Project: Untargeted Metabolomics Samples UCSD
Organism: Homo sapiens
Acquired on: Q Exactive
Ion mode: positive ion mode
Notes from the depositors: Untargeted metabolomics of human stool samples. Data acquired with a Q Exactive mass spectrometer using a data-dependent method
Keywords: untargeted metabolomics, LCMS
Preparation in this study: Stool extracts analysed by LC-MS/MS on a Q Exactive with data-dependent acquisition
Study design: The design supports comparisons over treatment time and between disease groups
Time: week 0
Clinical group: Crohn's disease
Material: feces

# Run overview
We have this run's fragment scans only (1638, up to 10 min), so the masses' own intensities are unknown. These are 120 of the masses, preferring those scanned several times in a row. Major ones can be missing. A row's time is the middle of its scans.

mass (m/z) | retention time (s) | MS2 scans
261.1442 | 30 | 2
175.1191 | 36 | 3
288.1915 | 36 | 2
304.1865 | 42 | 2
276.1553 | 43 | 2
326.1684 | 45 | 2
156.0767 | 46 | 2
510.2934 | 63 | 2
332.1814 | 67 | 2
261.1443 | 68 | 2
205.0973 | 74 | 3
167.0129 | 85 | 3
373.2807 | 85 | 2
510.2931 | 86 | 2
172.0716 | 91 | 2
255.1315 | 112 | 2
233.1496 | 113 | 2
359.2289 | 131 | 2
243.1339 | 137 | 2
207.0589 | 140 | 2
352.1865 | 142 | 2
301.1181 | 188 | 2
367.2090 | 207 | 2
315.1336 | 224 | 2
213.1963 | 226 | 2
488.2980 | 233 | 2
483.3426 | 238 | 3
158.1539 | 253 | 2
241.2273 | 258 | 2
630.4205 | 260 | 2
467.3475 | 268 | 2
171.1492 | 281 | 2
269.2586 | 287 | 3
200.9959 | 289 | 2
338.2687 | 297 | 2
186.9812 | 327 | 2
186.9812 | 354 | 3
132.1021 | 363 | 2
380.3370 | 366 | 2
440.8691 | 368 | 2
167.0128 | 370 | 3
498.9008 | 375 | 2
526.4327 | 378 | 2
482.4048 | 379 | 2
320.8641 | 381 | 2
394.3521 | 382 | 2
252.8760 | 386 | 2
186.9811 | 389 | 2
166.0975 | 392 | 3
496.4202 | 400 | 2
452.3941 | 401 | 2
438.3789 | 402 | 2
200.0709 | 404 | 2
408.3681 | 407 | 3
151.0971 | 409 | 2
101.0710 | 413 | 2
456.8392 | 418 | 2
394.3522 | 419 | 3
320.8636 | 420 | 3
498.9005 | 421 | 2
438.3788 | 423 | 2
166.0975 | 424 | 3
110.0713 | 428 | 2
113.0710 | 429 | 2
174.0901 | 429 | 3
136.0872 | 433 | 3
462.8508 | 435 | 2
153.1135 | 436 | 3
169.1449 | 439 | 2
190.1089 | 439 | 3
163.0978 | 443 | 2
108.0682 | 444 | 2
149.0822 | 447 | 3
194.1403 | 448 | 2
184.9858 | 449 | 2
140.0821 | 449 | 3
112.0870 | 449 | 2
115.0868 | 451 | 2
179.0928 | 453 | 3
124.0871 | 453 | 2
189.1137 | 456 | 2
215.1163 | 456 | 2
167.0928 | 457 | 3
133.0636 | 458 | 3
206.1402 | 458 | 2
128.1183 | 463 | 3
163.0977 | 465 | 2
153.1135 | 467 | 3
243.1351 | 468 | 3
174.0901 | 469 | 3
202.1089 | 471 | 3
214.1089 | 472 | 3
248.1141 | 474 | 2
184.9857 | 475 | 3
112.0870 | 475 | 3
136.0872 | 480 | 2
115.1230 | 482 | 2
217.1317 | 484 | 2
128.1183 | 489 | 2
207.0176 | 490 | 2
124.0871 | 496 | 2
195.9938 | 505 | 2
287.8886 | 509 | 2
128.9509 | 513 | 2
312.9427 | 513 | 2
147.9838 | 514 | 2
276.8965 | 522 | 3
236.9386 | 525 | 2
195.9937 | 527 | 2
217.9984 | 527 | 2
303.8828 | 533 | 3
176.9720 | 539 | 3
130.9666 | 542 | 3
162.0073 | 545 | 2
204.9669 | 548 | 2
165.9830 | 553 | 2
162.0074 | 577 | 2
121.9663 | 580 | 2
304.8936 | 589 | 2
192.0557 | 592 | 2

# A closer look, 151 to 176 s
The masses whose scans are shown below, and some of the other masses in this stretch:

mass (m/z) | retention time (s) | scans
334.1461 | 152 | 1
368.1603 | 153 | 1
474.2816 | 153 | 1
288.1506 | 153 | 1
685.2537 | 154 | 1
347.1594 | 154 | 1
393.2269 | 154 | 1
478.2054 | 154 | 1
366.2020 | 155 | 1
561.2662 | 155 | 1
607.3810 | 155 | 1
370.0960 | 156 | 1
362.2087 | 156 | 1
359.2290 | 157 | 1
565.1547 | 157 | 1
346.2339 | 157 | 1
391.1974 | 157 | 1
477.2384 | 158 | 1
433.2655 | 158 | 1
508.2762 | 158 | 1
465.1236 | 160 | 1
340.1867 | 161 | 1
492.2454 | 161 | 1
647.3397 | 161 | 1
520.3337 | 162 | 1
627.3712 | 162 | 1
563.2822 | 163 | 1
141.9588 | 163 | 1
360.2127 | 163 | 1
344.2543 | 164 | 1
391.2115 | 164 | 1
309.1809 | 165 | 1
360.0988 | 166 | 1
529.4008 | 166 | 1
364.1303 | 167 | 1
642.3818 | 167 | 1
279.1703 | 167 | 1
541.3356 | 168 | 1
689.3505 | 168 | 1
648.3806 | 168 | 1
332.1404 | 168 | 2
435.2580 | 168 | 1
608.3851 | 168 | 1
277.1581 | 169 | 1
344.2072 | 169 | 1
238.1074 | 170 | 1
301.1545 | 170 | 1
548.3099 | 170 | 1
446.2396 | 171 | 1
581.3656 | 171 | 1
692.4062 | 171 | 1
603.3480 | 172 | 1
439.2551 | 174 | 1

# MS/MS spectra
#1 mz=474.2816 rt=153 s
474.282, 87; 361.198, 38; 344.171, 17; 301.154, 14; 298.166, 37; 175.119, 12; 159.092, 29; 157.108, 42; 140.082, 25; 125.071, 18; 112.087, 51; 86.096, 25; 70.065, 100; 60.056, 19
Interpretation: [M+H]+ of C23H35N7O4; a weak lead is CCC(C)C(NC(=O)C(Cc1c[nH]c2ccccc12)NC(=O)C(N)CCCN=C(N)N)C(=O)O or something close to it.
Annotated peaks:
70.065: C4H8N+
86.096: C5H12N+
112.087: C5H10N3+
125.071: C6H9N2O+
140.082: C6H10N3O+
157.108: C6H13N4O+
159.092: C10H11N2+
175.119: C6H15N4O2+
298.166: C16H20N5O+ (loss of C7H16N2O3)
301.154: C17H21N2O3+ (loss of C6H15N5O)
344.171: C17H22N5O3+ (loss of C6H14N2O)
361.198: C17H25N6O3+ (loss of C6H11NO)
474.282: C23H36N7O4+ precursor

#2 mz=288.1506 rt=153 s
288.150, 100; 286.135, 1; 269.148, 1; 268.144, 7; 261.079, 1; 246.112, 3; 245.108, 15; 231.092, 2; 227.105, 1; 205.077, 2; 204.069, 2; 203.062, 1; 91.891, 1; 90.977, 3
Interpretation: Likely 1-cyclopropyl-6-fluoro-7-piperazin-1-ylquinolin-4-one, O=c1ccn(C2CC2)c2cc(N3CCNCC3)c(F)cc12 (C16H18FN3O, [M+H]+). Likely class: Quinolines and derivatives.
Possible structures for C16H18FN3O [M+H]+ (probability):
1-cyclopropyl-6-fluoro-7-piperazin-1-ylquinolin-4-one, O=c1ccn(C2CC2)c2cc(N3CCNCC3)c(F)cc12: 74%
none of these: 26%
Annotated peaks:
203.062: C11H8FN2O+ (loss of C5H11N)
204.069: C11H9FN2O+•
205.077: C11H10FN2O+ (loss of C5H9N)
231.092: C13H12FN2O+ (loss of C3H7N)
245.108: C14H14FN2O+ (loss of C2H5N)
268.144: C16H18N3O+ (loss of HF)
288.150: C16H19FN3O+ precursor

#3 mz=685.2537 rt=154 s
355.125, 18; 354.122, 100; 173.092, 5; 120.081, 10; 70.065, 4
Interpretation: Small ions: 173.092 C7H13N2O3+, 120.081 C8H10N+. Tentative formulas, best first: C33H41N4O10S+ 0.11.

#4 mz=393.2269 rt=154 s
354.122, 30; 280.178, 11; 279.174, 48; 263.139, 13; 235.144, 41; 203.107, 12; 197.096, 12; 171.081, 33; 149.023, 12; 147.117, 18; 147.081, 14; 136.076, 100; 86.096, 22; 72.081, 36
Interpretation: Small ions: 147.117 C11H15+, 136.076 C8H10NO+, 86.096 C5H12N+, 72.081 C4H10N+. Commonly read as 136.076 (tyrosine immonium), 86.096 (leucine or isoleucine immonium), though other structures fit.

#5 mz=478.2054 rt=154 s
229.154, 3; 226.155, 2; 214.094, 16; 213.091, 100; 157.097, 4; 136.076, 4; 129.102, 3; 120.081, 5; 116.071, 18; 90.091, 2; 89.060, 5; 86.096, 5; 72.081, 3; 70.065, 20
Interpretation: Small ions: 120.081 C8H10N+, 116.071 C5H10NO2+, 70.065 C4H8N+. Commonly read as 70.065 (proline immonium), though other structures fit.

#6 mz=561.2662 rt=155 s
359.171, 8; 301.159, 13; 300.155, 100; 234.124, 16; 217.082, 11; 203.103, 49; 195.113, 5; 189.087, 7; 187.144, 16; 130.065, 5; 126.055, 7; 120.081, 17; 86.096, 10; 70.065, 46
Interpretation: C26H37N6O8+; most likely C26H36N6O8 as [M+H]+. No structure assigned.
Possible structures for C26H36N6O8 [M+H]+ (probability):
NC(=O)CC(N)C(=O)NC(Cc1ccccc1)C(=O)N1CCCC1C(=O)N1CCCC1C(=O)NC(CO)C(=O)O (in silico): 22%
none of these: 78%
Annotated peaks:
70.065: C4H8N+
86.096: C5H12N+
120.081: C8H10N+
126.055: C6H8NO2+
130.065: C9H8N+
187.144: C9H19N2O2+
189.087: C7H13N2O4+
195.113: C10H15N2O2+
203.103: C8H15N2O4+
217.082: C8H13N2O5+
234.124: C12H16N3O2+
300.155: C13H22N3O5+

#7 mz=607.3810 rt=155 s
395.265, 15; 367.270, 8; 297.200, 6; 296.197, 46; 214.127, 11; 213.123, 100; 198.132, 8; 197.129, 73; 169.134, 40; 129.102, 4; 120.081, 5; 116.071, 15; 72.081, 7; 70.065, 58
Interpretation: [M+H]+ of C30H50N6O7; a weak lead is CC(C)C(NC(=O)C1CCCN1)C(=O)NC(C(=O)NC(C(=O)N1CCCC1C(=O)N1CCCC1C(=O)O)C(C)C)C(C)C or something close to it. Likely class: Polypeptides.
Annotated peaks:
70.065: C4H8N+
72.081: C4H10N+
116.071: C5H10NO2+
120.081: C8H10N+
129.102: C6H13N2O+
169.134: C9H17N2O+
197.129: C10H17N2O2+
213.123: C10H17N2O3+
296.197: C15H26N3O3+
395.265: C20H35N4O4+

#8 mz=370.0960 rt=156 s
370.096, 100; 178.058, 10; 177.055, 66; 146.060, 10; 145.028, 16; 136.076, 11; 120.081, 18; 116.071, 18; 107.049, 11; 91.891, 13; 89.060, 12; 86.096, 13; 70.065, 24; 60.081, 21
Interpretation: Small ions: 136.076 C8H10NO+, 120.081 C8H10N+, 116.071 C5H10NO2+, 107.049 C7H7O+, 89.060 C4H9O2+, 86.096 C5H12N+, 70.065 C4H8N+, 60.081 C3H10N+. Commonly read as 136.076 (tyrosine immonium), 120.081 (phenylalanine immonium), 89.060 (polyethylene glycol unit), though other structures fit. Tentative formulas, best first: C16H20NO7S+ 0.22.

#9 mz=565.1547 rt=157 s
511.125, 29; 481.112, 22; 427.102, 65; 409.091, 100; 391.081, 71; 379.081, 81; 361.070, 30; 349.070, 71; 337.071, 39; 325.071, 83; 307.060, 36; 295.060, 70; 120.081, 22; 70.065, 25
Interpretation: Small ions: 120.081 C8H10N+, 70.065 C4H8N+. Commonly read as 120.081 (phenylalanine immonium), 70.065 (proline immonium), though other structures fit.

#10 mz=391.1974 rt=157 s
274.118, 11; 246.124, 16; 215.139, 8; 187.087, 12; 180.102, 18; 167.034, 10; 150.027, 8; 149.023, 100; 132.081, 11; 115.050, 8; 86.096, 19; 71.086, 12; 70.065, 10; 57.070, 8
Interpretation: C19H27N4O5+; most likely C19H26N4O5 as [M+H]+. No structure assigned.
Possible structures for C19H26N4O5 [M+H]+ (probability):
CC(C)C(NC(=O)C(Cc1c[nH]c2ccccc12)NC(=O)C(N)CO)C(=O)O: 48%
none of these: 52%
Annotated peaks:
57.070: C4H9+
70.065: C4H8N+
71.086: C5H11+
86.096: C5H12N+
115.050: C4H7N2O2+
132.081: C9H10N+
149.023: C8H5O3+
167.034: C8H7O4+
180.102: C10H14NO2+
187.087: C11H11N2O+
215.139: C10H19N2O3+ (loss of C9H8N2O2)
246.124: C13H16N3O2+ (loss of C6H11NO3)
274.118: C14H16N3O3+ (loss of C5H11NO2)

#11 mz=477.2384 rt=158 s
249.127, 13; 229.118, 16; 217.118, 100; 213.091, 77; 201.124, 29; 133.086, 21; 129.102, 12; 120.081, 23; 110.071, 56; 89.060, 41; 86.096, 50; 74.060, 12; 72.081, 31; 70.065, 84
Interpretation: Small ions: 133.086 C6H13O3+, 129.102 C6H13N2O+, 120.081 C8H10N+, 110.071 C5H8N3+, 89.060 C4H9O2+, 86.096 C5H12N+, 74.060 C3H8NO+, 72.081 C4H10N+, 70.065 C4H8N+. Commonly read as 133.086 (polyethylene glycol unit), 120.081 (phenylalanine immonium), 110.071 (histidine immonium), though other structures fit.

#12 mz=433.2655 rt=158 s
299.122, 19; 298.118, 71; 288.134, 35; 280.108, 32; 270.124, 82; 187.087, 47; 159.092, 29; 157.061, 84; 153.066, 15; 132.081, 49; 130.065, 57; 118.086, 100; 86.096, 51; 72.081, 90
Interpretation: C19H37N4O7+; most likely C19H36N4O7 as [M+H]+. No structure assigned. Likely class: Carboxylic acids and derivatives. A better scan would help confirm this.
Annotated peaks:
72.081: C4H10N+
86.096: C5H12N+
118.086: C5H12NO2+
130.065: C9H8N+
132.081: C9H10N+
153.066: C7H9N2O2+
157.061: C6H9N2O3+
159.092: C10H11N2+
187.087: C11H11N2O+

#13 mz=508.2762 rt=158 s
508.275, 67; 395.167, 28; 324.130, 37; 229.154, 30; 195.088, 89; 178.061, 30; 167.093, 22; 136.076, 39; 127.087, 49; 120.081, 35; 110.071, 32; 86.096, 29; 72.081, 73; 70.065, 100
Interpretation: Ion formula probably C24H38N5O7+. Another ion of the same compound would help confirm this.
Annotated peaks:
70.065: C4H8N+
72.081: C4H10N+
86.096: C5H12N+
110.071: C5H8N3+
120.081: C8H10N+
127.087: C6H11N2O+
136.076: C8H10NO+
167.093: C7H11N4O+
178.061: C8H8N3O2+
195.088: C8H11N4O2+
229.154: C11H21N2O3+
324.130: C13H18N5O5+ (loss of C11H20O2)
508.275: C24H38N5O7+ precursor

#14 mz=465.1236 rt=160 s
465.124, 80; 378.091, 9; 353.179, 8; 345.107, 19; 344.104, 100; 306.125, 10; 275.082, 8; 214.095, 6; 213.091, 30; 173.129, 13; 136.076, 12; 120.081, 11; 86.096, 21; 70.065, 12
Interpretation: Small ions: 173.129 C8H17N2O2+, 136.076 C8H10NO+, 120.081 C8H10N+, 86.096 C5H12N+, 70.065 C4H8N+. Commonly read as 86.096 (leucine or isoleucine immonium), though other structures fit. Tentative formulas, best first: C18H26N4NaO5S2+ 0.13.

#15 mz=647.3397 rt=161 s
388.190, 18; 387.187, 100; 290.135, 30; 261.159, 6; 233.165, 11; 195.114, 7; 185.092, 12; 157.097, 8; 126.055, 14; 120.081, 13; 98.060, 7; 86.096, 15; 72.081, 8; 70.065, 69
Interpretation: C31H47N6O9+; most likely C31H46N6O9 as [M+H]+. No structure assigned. Likely class: Polypeptides.
Annotated peaks:
70.065: C4H8N+
72.081: C4H10N+
86.096: C5H12N+
98.060: C5H8NO+
120.081: C8H10N+
126.055: C6H8NO2+
157.097: C7H13N2O2+
185.092: C8H13N2O3+
195.114: C10H15N2O2+
233.165: C14H21N2O+
261.159: C15H21N2O2+
290.135: C11H20N3O6+
387.187: C16H27N4O7+

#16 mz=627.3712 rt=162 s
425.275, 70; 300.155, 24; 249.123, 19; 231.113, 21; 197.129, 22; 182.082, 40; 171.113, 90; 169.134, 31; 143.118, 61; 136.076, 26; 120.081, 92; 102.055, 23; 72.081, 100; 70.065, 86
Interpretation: Ion formula probably C29H51N6O9+.
Annotated peaks:
70.065: C4H8N+
72.081: C4H10N+
102.055: C4H8NO2+
120.081: C8H10N+
136.076: C8H10NO+
143.118: C7H15N2O+
169.134: C9H17N2O+
171.113: C8H15N2O2+
182.082: C9H12NO3+
197.129: C10H17N2O2+
231.113: C13H15N2O2+
249.123: C13H17N2O3+
300.155: C13H22N3O5+

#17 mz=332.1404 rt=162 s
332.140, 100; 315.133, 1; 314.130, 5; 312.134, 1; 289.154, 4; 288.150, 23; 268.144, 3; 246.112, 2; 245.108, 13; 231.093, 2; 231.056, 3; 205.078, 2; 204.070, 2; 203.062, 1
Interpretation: The ion is C17H19FN3O3+. Likely class: Quinolines and derivatives.
Annotated peaks:
203.062: C11H8FN2O+ (loss of C6H11NO2)
205.078: C11H10FN2O+ (loss of C6H9NO2)
231.056: C12H8FN2O2+ (loss of C5H11NO)
268.144: C16H18N3O+ (loss of CHFO2)
288.150: C16H19FN3O+ (loss of CO2)
312.134: C17H18N3O3+ (loss of HF)
314.130: C17H17FN3O2+ (loss of H2O)
332.140: C17H19FN3O3+ precursor

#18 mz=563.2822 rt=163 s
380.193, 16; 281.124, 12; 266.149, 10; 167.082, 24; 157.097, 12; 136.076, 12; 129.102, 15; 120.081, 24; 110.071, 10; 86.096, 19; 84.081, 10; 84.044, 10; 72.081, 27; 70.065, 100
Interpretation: C26H39N6O8+; most likely C26H38N6O8 as [M+H]+. No structure assigned.
Annotated peaks:
70.065: C4H8N+
72.081: C4H10N+
84.044: C4H6NO+
84.081: C5H10N+
86.096: C5H12N+
110.071: C5H8N3+
120.081: C8H10N+
129.102: C6H13N2O+
136.076: C8H10NO+
157.097: C7H13N2O2+
167.082: C8H11N2O2+
266.149: C13H20N3O3+
281.124: C12H17N4O4+
380.193: C17H26N5O5+ (loss of C9H13NO3)

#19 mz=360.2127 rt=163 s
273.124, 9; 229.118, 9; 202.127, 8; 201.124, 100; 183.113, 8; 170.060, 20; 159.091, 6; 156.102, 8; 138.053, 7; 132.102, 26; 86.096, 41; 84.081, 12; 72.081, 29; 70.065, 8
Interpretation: C16H30N3O6+; most likely C16H29N3O6 as [M+H]+. No structure assigned.
Annotated peaks:
70.065: C4H8N+
72.081: C4H10N+
84.081: C5H10N+
86.096: C5H12N+
132.102: C6H14NO2+
156.102: C8H14NO2+
159.091: C10H11N2+
170.060: C11H8NO+
183.113: C9H15N2O2+ (loss of C7H15NO4)
201.124: C9H17N2O3+ (loss of C7H13NO3)
229.118: C10H17N2O4+ (loss of C6H13NO2)

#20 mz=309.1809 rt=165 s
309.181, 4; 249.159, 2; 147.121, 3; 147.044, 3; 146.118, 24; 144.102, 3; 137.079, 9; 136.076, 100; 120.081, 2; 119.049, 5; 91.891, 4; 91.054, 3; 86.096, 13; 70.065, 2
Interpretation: Level 3: related to the [M+H]+ ion of H-Tyr-Leu-OH, CC(C)CC(NC(=O)C(N)Cc1ccc(O)cc1)C(=O)O, with +CH2 (+14.0157 Da). Ion C16H25N2O4+, neutral C16H24N2O4. Likely change: one more CH2 (methylated form or homolog). The link is tentative.
Annotated peaks:
86.096: C5H12N+
91.054: C7H7+
119.049: C8H7O+ (loss of C8H18N2O3)
136.076: C8H10NO+ (loss of C8H15NO3)
144.102: C7H14NO2+ (loss of C9H11NO2)
146.118: C7H16NO2+ (loss of C9H9NO2)
147.044: C9H7O2+ (loss of C7H18N2O2)
249.159: C14H21N2O2+ (loss of C2H4O2)
309.181: C16H25N2O4+ precursor

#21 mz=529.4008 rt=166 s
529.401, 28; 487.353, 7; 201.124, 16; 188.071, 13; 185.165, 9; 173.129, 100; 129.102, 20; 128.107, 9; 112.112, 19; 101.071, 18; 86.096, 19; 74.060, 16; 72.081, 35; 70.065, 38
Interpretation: Small ions: 173.129 C8H17N2O2+, 129.102 C6H13N2O+, 128.107 C7H14NO+, 112.112 C7H14N+, 101.071 C4H9N2O+, 86.096 C5H12N+, 74.060 C3H8NO+, 72.081 C4H10N+, 70.065 C4H8N+. Commonly read as 86.096 (leucine or isoleucine immonium), 70.065 (proline immonium), though other structures fit. Tentative formulas, best first: C32H53N2O4+ 0.23.

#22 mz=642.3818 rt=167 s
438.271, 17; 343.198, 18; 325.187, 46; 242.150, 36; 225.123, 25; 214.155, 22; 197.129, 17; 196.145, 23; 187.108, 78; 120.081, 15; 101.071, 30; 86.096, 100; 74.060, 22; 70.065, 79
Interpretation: C29H52N7O9+; most likely C29H51N7O9 as [M+H]+. No structure assigned. Likely class: Carboxylic acids and derivatives.
Annotated peaks:
70.065: C4H8N+
74.060: C3H8NO+
86.096: C5H12N+
101.071: C4H9N2O+
120.081: C8H10N+
187.108: C8H15N2O3+
196.145: C10H18N3O+
197.129: C10H17N2O2+
214.155: C10H20N3O2+
225.123: C11H17N2O3+
242.150: C11H20N3O3+
325.187: C15H25N4O4+
343.198: C15H27N4O5+

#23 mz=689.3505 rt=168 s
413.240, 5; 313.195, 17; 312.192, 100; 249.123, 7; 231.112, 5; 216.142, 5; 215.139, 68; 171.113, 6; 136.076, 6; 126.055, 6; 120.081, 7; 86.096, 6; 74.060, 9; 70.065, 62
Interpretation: C33H49N6O10+; most likely C33H48N6O10 as [M+H]+. No structure assigned. Likely class: Polypeptides.
Possible structures for C33H48N6O10 [M+H]+ (probability):
CC(C)C(NC(=O)C1CCCN1C(=O)C1CCCN1C(=O)C(NC(=O)C(Cc1ccccc1)NC(=O)C(N)CCC(=O)O)C(C)O)C(=O)O (in silico): 21%
none of these: 79%
Annotated peaks:
70.065: C4H8N+
74.060: C3H8NO+
86.096: C5H12N+
120.081: C8H10N+
126.055: C6H8NO2+
136.076: C8H10NO+
171.113: C8H15N2O2+
215.139: C10H19N2O3+
231.112: C13H15N2O2+
249.123: C13H17N2O3+
312.192: C15H26N3O4+
413.240: C19H33N4O6+

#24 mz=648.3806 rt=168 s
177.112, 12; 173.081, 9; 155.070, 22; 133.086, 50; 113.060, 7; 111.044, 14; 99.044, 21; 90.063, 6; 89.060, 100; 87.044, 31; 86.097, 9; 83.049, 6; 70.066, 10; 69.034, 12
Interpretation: C28H58NO15+; most likely C28H54O15 as [M+NH4]+. No structure assigned.
Possible structures for C28H54O15 [M+NH4]+ (probability):
OCCOCCOCCOCCOCCOCCOC1COC2C(OCCOCCOCCOCCOCCO)COC12 (in silico): 14%
none of these: 86%
Annotated peaks:
69.034: C4H5O+
83.049: C5H7O+
87.044: C4H7O2+
89.060: C4H9O2+
99.044: C5H7O2+
111.044: C6H7O2+
113.060: C6H9O2+
133.086: C6H13O3+
155.070: C8H11O3+
173.081: C8H13O4+
177.112: C8H17O4+

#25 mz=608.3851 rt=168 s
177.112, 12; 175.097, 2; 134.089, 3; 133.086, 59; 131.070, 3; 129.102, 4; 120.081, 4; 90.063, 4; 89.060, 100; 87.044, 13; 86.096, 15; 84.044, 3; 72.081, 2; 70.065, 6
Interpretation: The ion is C26H58NO14+. Likely class: Organooxygen compounds.
Annotated peaks:
87.044: C4H7O2+
89.060: C4H9O2+
133.086: C6H13O3+
177.112: C8H17O4+

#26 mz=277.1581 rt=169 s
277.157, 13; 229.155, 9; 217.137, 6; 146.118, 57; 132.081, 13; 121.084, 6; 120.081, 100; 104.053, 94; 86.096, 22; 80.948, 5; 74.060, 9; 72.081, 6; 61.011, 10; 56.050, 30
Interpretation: C12H25N2O3S+; most likely C12H24N2O3S as [M+H]+. No structure assigned. Likely class: Carboxylic acids and derivatives.
Possible structures for C12H24N2O3S [M+H]+ (probability):
COC(=O)C(CC(C)C)NC(=O)C(N)CCSC (in silico): 18%
none of these: 82%
Annotated peaks:
56.050: C3H6N+
61.011: C2H5S+
72.081: C4H10N+
74.060: C3H8NO+
86.096: C5H12N+ (loss of C7H13NO3S)
104.053: C4H10NS+ (loss of C8H15NO3)
120.081: C8H10N+
132.081: C9H10N+
146.118: C7H16NO2+ (loss of C5H9NOS)
217.137: C10H21N2OS+ (loss of C2H4O2)
229.155: C11H21N2O3+ (loss of CH4S)
277.157: C12H25N2O3S+ precursor

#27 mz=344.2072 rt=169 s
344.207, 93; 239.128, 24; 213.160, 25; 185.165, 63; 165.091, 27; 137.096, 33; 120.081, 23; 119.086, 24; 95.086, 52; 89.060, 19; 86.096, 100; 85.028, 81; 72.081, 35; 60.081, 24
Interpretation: [M+H]+ of CAR 10:2;O2, C17H29NO6 (rule-based lipid annotation). The places of the oxygens and of any double bond are not determined.
Annotated peaks:
60.081: C3H10N+
72.081: C4H10N+
85.028: C4H5O2+
86.096: C5H12N+
89.060: C4H9O2+
95.086: C7H11+
119.086: C9H11+
120.081: C8H10N+
137.096: C9H13O+
165.091: C10H13O2+ (loss of C7H17NO4)
239.128: C13H19O4+ (loss of C4H11NO2)
344.207: C17H30NO6+ precursor

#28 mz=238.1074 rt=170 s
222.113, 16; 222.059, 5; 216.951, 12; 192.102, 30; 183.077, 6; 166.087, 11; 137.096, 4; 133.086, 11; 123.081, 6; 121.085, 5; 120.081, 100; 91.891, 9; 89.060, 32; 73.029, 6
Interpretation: C12H16NO4+; most likely C12H15NO4 as [M+H]+. No structure assigned. Likely class: Carboxylic acids and derivatives.
Possible structures for C12H15NO4 [M+H]+ (probability):
N-lactoyl-phenylalanine, CC(O)C(=O)NC(Cc1ccccc1)C(=O)O: 27%
none of these: 73%
Annotated peaks:
73.029: C3H5O2+ (loss of C9H11NO2)
89.060: C4H9O2+ (loss of C8H7NO2)
120.081: C8H10N+ (loss of C4H6O4)
123.081: C8H11O+ (loss of C4H5NO3)
133.086: C6H13O3+ (loss of C6H3NO)
137.096: C9H13O+ (loss of C3H3NO3)
166.087: C9H12NO2+ (loss of C3H4O2)
192.102: C11H14NO2+ (loss of CH2O2)

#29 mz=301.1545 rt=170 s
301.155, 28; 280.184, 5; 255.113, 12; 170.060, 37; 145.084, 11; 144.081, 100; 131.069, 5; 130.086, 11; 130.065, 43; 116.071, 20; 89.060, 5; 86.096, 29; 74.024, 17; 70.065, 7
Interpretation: The ion is C17H21N2O3+.
Annotated peaks:
70.065: C4H8N+
74.024: C2H4NO2+
86.096: C5H12N+
116.071: C5H10NO2+ (loss of C12H11NO)
130.065: C9H8N+ (loss of C8H13NO3)
130.086: C6H12NO2+ (loss of C11H9NO)
144.081: C10H10N+ (loss of C7H11NO3)
170.060: C11H8NO+ (loss of C6H13NO2)
255.113: C15H15N2O2+ (loss of C2H6O)
301.155: C17H21N2O3+ precursor

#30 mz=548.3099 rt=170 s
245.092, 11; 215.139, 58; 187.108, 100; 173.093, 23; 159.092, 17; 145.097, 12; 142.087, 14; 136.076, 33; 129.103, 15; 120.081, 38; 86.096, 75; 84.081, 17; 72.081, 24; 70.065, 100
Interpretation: Small ions: 173.093 C7H13N2O3+, 159.092 C10H11N2+, 145.097 C6H13N2O2+, 142.087 C7H12NO2+, 136.076 C8H10NO+, 120.081 C8H10N+, 86.096 C5H12N+, 84.081 C5H10N+, 72.081 C4H10N+, 70.065 C4H8N+. Commonly read as 159.092 (tryptophan immonium), 136.076 (tyrosine immonium), 120.081 (phenylalanine immonium), though other structures fit.

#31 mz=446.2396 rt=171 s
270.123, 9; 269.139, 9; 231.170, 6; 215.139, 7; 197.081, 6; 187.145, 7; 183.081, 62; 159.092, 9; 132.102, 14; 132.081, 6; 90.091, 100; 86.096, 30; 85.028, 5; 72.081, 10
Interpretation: Ion formula probably C22H32N5O5+.
Annotated peaks:
72.081: C4H10N+
85.028: C4H5O2+
86.096: C5H12N+
90.091: C4H12NO+
132.081: C9H10N+
132.102: C6H14NO2+
159.092: C10H11N2+
183.081: C13H11O+
187.145: C9H19N2O2+
197.081: C10H13O4+
215.139: C10H19N2O3+
231.170: C11H23N2O3+
270.123: C15H16N3O2+ (loss of C7H16N2O3)

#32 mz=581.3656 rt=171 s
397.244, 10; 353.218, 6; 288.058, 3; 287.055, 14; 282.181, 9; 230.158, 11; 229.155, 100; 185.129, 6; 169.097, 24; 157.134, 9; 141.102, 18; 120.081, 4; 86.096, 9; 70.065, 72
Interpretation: C28H49N6O7+; most likely C28H48N6O7 as [M+H]+. No structure assigned. Likely class: Polypeptides.
Annotated peaks:
70.065: C4H8N+
86.096: C5H12N+
141.102: C7H13N2O+
157.134: C8H17N2O+
169.097: C8H13N2O2+
185.129: C9H17N2O2+
229.155: C11H21N2O3+
282.181: C14H24N3O3+
287.055: C15H11O6+
353.218: C17H29N4O4+
397.244: C19H33N4O5+ (loss of C9H16N2O2)

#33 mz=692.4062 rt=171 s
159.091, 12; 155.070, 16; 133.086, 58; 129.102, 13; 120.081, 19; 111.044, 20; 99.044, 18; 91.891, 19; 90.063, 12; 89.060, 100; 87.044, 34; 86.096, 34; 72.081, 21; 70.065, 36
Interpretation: The ion is C30H62NO16+.
Annotated peaks:
87.044: C4H7O2+
89.060: C4H9O2+
99.044: C5H7O2+
111.044: C6H7O2+
133.086: C6H13O3+
155.070: C8H11O3+

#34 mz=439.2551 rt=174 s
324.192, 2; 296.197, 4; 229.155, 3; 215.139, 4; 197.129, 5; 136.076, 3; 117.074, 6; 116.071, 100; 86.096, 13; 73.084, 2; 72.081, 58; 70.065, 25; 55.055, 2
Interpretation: C21H35N4O6+; most likely C21H34N4O6 as [M+H]+. No structure assigned.
Annotated peaks:
70.065: C4H8N+
72.081: C4H10N+
86.096: C5H12N+
116.071: C5H10NO2+
197.129: C10H17N2O2+

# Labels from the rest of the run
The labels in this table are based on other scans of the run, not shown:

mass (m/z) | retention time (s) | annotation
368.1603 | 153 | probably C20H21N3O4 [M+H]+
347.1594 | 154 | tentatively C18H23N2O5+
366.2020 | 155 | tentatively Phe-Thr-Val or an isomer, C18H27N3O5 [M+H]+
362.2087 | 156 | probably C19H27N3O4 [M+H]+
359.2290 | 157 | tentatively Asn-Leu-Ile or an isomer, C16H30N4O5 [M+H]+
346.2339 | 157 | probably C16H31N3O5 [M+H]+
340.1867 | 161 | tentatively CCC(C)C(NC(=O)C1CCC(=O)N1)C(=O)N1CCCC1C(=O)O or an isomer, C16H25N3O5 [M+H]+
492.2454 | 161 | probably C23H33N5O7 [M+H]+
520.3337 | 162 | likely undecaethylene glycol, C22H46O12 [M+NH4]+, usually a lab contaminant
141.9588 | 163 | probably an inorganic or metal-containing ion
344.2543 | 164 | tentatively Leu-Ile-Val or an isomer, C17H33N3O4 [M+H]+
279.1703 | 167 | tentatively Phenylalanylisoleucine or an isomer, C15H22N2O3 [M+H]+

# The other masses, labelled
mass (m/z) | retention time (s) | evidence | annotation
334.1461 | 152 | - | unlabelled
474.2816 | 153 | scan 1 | tentatively CCC(C)C(NC(=O)C(Cc1c[nH]c2ccccc12)NC(=O)C(N)CCCN=C(N)N)C(=O)O or an isomer, C23H35N7O4 [M+H]+
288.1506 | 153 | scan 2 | likely 1-cyclopropyl-6-fluoro-7-piperazin-1-ylquinolin-4-one, C16H18FN3O [M+H]+
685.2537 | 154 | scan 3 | unlabelled
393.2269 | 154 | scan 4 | unlabelled
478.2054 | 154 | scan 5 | unlabelled
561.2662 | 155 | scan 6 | probably C26H36N6O8 [M+H]+
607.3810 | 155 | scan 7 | tentatively CC(C)C(NC(=O)C1CCCN1)C(=O)NC(C(=O)NC(C(=O)N1CCCC1C(=O)N1CCCC1C(=O)O)C(C)C)C(C)C or an isomer, C30H50N6O7 [M+H]+
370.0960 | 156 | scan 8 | unlabelled
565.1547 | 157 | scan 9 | unlabelled
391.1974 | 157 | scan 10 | probably C19H26N4O5 [M+H]+
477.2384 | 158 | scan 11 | unlabelled
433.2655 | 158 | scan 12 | probably C19H36N4O7 [M+H]+
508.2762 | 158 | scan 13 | tentatively C24H38N5O7+
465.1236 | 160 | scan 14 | unlabelled
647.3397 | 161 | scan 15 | probably C31H46N6O9 [M+H]+
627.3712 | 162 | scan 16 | tentatively C29H51N6O9+
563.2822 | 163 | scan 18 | probably C26H38N6O8 [M+H]+
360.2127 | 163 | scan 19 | probably C16H29N3O6 [M+H]+
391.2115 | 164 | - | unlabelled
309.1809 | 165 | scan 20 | probably C16H24N2O4 [M+H]+
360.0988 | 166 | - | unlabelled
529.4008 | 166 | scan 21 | unlabelled
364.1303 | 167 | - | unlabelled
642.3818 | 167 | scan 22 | probably C29H51N7O9 [M+H]+
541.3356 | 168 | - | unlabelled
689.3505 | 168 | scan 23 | probably C33H48N6O10 [M+H]+
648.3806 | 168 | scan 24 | probably C28H54O15 [M+NH4]+
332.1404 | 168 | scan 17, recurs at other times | C17H19FN3O3+ (perhaps background, or a peak's tail)
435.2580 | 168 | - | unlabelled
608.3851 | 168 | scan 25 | C26H58NO14+
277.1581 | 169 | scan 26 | probably C12H24N2O3S [M+H]+
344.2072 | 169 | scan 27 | CAR 10:2;O2, C17H29NO6 [M+H]+
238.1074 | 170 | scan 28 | probably C12H15NO4 [M+H]+
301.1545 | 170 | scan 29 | C17H21N2O3+
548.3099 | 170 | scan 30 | unlabelled
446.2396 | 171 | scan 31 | tentatively C22H32N5O5+
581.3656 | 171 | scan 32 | probably C28H48N6O7 [M+H]+
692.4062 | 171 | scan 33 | C30H62NO16+
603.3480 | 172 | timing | probably [M+Na]+ of the molecule that gives 581.3656 (C28H48N6O7)
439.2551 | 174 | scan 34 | probably C21H34N4O6 [M+H]+

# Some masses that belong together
- At 171 s, 2 masses probably come from one molecule, C28H48N6O7: 581.3656 [M+H]+ and 603.3480 [M+Na]+.